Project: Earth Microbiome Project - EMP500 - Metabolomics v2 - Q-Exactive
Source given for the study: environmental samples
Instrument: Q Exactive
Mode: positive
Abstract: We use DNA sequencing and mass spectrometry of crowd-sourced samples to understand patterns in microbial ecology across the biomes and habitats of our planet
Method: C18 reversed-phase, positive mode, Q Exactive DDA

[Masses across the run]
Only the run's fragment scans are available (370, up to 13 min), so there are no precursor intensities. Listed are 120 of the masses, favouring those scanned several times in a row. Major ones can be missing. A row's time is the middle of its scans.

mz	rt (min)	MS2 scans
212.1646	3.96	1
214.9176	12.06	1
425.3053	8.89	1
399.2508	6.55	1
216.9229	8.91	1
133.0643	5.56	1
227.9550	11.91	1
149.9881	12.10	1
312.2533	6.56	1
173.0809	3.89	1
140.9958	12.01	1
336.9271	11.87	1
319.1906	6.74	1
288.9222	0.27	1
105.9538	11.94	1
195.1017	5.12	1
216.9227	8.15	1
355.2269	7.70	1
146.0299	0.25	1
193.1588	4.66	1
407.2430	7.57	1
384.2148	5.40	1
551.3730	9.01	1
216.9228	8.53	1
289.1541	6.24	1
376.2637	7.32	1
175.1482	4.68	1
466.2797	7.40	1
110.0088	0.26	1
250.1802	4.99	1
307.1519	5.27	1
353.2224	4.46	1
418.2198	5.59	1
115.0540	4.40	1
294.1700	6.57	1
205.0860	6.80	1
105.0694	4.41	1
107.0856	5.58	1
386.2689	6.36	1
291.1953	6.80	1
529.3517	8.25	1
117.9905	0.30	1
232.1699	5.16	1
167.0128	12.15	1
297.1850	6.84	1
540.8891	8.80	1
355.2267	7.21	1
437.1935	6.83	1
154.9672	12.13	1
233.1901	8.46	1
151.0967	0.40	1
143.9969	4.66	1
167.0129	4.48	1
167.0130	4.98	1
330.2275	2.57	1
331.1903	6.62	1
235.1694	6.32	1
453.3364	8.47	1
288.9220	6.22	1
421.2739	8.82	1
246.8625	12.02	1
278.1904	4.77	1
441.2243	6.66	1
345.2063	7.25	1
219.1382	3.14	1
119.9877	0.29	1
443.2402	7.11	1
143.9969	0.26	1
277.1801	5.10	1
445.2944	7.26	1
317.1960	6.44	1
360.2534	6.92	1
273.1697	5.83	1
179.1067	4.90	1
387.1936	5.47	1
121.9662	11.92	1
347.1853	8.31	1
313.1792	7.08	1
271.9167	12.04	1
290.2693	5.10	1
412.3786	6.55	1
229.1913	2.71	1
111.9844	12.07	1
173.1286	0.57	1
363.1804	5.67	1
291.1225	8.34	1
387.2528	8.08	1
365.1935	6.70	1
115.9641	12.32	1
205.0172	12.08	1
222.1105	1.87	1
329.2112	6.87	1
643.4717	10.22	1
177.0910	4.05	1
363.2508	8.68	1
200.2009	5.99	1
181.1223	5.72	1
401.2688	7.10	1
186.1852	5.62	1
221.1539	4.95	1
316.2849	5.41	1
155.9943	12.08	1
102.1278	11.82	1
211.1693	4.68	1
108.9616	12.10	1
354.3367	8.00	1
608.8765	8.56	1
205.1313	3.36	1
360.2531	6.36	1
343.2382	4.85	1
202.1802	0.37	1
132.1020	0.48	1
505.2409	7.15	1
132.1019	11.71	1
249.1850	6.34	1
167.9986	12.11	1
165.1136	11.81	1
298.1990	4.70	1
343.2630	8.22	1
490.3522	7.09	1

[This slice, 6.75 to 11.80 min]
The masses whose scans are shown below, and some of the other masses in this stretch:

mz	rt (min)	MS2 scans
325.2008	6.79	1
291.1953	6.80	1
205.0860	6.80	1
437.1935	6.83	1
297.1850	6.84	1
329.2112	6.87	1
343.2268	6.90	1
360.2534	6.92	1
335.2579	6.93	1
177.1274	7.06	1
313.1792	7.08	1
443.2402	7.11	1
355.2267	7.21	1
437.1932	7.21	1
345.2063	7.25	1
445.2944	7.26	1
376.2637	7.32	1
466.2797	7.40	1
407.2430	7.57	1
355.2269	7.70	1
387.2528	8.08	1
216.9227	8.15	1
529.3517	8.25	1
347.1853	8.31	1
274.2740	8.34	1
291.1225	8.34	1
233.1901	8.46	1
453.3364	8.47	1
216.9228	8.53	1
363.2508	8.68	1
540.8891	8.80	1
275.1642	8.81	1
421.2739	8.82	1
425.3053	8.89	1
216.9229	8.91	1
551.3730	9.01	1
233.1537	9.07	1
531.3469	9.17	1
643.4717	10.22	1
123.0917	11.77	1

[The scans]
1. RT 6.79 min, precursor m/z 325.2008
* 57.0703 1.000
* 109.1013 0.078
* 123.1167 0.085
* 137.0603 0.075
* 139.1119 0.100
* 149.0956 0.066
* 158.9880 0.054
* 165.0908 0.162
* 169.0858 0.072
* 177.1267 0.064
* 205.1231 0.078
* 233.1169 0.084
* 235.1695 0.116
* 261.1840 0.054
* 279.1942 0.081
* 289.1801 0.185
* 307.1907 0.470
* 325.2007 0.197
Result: The ion is C18H29O5+. Confidence 1.00.
Fragment ions: m/z 57.0703 C4H9+; m/z 109.1013 C8H13+; m/z 123.1167 C9H15+; m/z 137.0603 C8H9O2+; m/z 139.1119 C9H15O+; m/z 149.0956 C10H13O+; m/z 165.0908 C10H13O2+; m/z 169.0858 C9H13O3+; m/z 177.1267 C12H17O+; m/z 205.1231 C13H17O2+; m/z 235.1695 C15H23O2+ (loss of C3H6O3); m/z 261.1840 C17H25O2+ (loss of CH2O2 + H2O); m/z 289.1801 C18H25O3+ (loss of 2 H2O); m/z 307.1907 C18H27O4+ (loss of H2O); m/z 325.2007 precursor

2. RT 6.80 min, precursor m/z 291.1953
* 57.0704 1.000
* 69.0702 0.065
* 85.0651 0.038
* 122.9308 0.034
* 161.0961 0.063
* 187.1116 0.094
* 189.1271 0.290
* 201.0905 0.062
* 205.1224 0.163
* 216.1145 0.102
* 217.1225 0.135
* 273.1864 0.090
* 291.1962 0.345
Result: The ion is C18H27O3+. Confidence 1.00.
Fragment ions: m/z 57.0704 C4H9+; m/z 69.0702 C5H9+; m/z 161.0961 C11H13O+; m/z 187.1116 C13H15O+; m/z 189.1271 C13H17O+; m/z 205.1224 C13H17O2+ (loss of C5H10O); m/z 216.1145 C14H16O2+•; m/z 217.1225 C14H17O2+ (loss of C4H10O); m/z 291.1962 precursor

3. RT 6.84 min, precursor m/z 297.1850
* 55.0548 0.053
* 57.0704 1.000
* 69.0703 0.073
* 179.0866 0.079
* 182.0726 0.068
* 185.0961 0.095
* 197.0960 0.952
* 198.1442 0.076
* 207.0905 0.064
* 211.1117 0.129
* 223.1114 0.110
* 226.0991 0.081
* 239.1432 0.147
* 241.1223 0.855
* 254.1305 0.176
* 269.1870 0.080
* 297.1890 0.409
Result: Ion formula probably C20H25O2+. Confidence 0.72.
Fragment ions: m/z 55.0548 C4H7+; m/z 57.0704 C4H9+; m/z 69.0703 C5H9+; m/z 185.0961 C13H13O+; m/z 197.0960 C14H13O+; m/z 211.1117 C15H15O+ (loss of C5H10O); m/z 223.1114 C16H15O+ (loss of C4H10O); m/z 239.1432 C17H19O+ (loss of C3H6O); m/z 241.1223 C16H17O2+ (loss of C4H8); m/z 254.1305 C17H18O2+•

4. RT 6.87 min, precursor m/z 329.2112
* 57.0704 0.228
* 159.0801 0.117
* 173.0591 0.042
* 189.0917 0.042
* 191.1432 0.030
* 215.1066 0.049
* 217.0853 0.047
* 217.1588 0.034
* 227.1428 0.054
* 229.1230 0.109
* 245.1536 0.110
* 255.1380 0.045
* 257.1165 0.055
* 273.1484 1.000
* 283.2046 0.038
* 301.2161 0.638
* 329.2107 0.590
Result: The ion is C21H29O3+. Confidence 1.00.
Fragment ions: m/z 57.0704 C4H9+; m/z 159.0801 C11H11O+; m/z 173.0591 C11H9O2+; m/z 189.0917 C12H13O2+; m/z 215.1066 C14H15O2+; m/z 217.0853 C13H13O3+; m/z 227.1428 C16H19O+; m/z 229.1230 C15H17O2+; m/z 245.1536 C16H21O2+ (loss of C5H8O); m/z 255.1380 C17H19O2+ (loss of C4H10O); m/z 257.1165 C16H17O3+ (loss of C5H12); m/z 273.1484 C17H21O3+ (loss of C4H8); m/z 301.2161 C20H29O2+ (loss of CO); m/z 329.2107 precursor

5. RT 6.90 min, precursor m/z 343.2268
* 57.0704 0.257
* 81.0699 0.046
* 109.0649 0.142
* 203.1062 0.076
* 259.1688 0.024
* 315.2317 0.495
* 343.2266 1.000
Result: The ion is C22H31O3+. Confidence 0.99.
Fragment ions: m/z 57.0704 C4H9+; m/z 81.0699 C6H9+; m/z 109.0649 C7H9O+; m/z 203.1062 C13H15O2+; m/z 259.1688 C17H23O2+ (loss of C5H8O); m/z 315.2317 C21H31O2+ (loss of CO); m/z 343.2266 precursor

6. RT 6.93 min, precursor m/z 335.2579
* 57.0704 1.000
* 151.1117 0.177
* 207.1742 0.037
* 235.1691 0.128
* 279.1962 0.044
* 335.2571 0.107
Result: Ion C21H35O3+, likely [M+H]+ of C21H34O3; structure open. Confidence 0.73.
Fragment ions: m/z 57.0704 C4H9+; m/z 151.1117 C10H15O+; m/z 235.1691 C15H23O2+; m/z 279.1962 C17H27O3+ (loss of C4H8); m/z 335.2571 precursor

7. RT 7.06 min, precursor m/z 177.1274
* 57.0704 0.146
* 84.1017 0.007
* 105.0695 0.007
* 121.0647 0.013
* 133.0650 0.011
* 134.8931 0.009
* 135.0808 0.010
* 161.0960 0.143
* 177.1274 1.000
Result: The ion is C12H17O+. Confidence 1.00.
Fragment ions: m/z 57.0704 C4H9+; m/z 105.0695 C8H9+ (loss of C4H8O); m/z 121.0647 C8H9O+ (loss of C4H8); m/z 133.0650 C9H9O+ (loss of C3H8); m/z 135.0808 C9H11O+ (loss of C3H6); m/z 161.0960 C11H13O+ (loss of CH4); m/z 177.1274 precursor

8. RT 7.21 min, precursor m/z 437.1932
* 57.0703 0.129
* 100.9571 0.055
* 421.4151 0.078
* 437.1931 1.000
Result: Ion formula probably C24H30NaO6+.

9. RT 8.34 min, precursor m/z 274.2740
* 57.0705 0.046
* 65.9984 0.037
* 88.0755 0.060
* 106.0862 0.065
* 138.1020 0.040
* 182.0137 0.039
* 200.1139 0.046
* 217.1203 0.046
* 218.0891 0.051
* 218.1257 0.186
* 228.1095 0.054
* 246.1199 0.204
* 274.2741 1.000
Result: Ion formula probably C16H36NO2+.

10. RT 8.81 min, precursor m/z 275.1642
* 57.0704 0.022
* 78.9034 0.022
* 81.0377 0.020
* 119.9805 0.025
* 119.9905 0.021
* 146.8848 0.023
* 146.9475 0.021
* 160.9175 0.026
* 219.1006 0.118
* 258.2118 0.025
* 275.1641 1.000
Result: Ion formula probably C17H23O3+.

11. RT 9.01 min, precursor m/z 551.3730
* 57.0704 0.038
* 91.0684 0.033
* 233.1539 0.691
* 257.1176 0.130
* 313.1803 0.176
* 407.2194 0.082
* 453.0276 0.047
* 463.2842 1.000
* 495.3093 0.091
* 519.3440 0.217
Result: Ion C35H51O5+, likely [M+H]+ of C35H50O5; structure open. Confidence 0.71.
Fragment ions: m/z 233.1539 C15H21O2+; m/z 257.1176 C16H17O3+; m/z 313.1803 C20H25O3+; m/z 463.2842 C30H39O4+ (loss of C5H12O); m/z 495.3093 C31H43O5+ (loss of C4H8)

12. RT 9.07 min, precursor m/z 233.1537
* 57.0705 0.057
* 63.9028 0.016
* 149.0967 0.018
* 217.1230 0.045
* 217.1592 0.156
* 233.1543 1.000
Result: The ion is C15H21O2+.

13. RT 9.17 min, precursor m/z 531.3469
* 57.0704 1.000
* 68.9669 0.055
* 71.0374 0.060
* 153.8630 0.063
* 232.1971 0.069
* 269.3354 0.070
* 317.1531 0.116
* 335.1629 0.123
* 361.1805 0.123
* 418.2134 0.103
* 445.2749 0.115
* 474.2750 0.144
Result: Ranked ion formulas (unconfirmed): C35H47O4+, score 0.77. Top candidate: [M+H]+ of C35H46O4. Assuming C35H47O4+: peaks explained: 445.2749 C30H37O3+, 361.1805 C24H25O3+, 335.1629 C22H23O3+, 317.1531 C22H21O2+, 57.0704 C4H9+.

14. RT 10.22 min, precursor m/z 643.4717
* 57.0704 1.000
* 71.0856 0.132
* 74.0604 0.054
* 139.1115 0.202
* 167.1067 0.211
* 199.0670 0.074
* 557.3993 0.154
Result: By mass alone: 139.1115 C9H15O+, 74.0604 C3H8NO+, 71.0856 C5H11+, 57.0704 C4H9+.

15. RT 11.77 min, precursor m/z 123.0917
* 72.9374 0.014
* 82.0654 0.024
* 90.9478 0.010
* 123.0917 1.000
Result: The ion is C7H11N2+.

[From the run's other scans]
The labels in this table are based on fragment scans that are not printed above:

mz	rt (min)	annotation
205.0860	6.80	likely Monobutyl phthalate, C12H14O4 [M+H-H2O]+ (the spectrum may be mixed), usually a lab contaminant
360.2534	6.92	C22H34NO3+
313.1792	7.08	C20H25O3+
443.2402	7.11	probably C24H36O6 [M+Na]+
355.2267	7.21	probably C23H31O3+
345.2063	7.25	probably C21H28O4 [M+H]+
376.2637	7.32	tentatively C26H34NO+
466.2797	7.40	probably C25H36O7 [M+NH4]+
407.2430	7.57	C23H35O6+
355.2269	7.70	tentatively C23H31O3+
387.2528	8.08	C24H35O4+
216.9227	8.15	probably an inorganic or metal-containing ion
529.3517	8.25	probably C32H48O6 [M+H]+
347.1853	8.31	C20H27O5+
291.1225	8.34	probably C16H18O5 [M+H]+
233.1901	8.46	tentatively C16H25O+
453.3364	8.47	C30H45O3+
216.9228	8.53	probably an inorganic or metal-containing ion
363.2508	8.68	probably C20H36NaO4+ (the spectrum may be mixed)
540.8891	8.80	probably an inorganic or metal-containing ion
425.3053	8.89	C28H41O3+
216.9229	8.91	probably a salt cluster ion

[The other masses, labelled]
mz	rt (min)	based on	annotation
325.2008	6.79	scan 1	C18H29O5+
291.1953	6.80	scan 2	C18H27O3+
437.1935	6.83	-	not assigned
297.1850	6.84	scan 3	tentatively C20H25O2+
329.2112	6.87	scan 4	C21H29O3+
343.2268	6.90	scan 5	C22H31O3+
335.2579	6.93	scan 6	probably C21H34O3 [M+H]+
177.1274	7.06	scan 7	C12H17O+
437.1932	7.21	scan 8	tentatively C24H30NaO6+
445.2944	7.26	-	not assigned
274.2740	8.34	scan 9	tentatively C16H36NO2+
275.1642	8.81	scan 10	tentatively C17H23O3+
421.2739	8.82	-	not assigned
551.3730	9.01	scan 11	probably C35H50O5 [M+H]+
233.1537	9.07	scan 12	probably C15H21O2+
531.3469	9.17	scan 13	not assigned
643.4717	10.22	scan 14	not assigned
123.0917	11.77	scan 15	probably C7H11N2+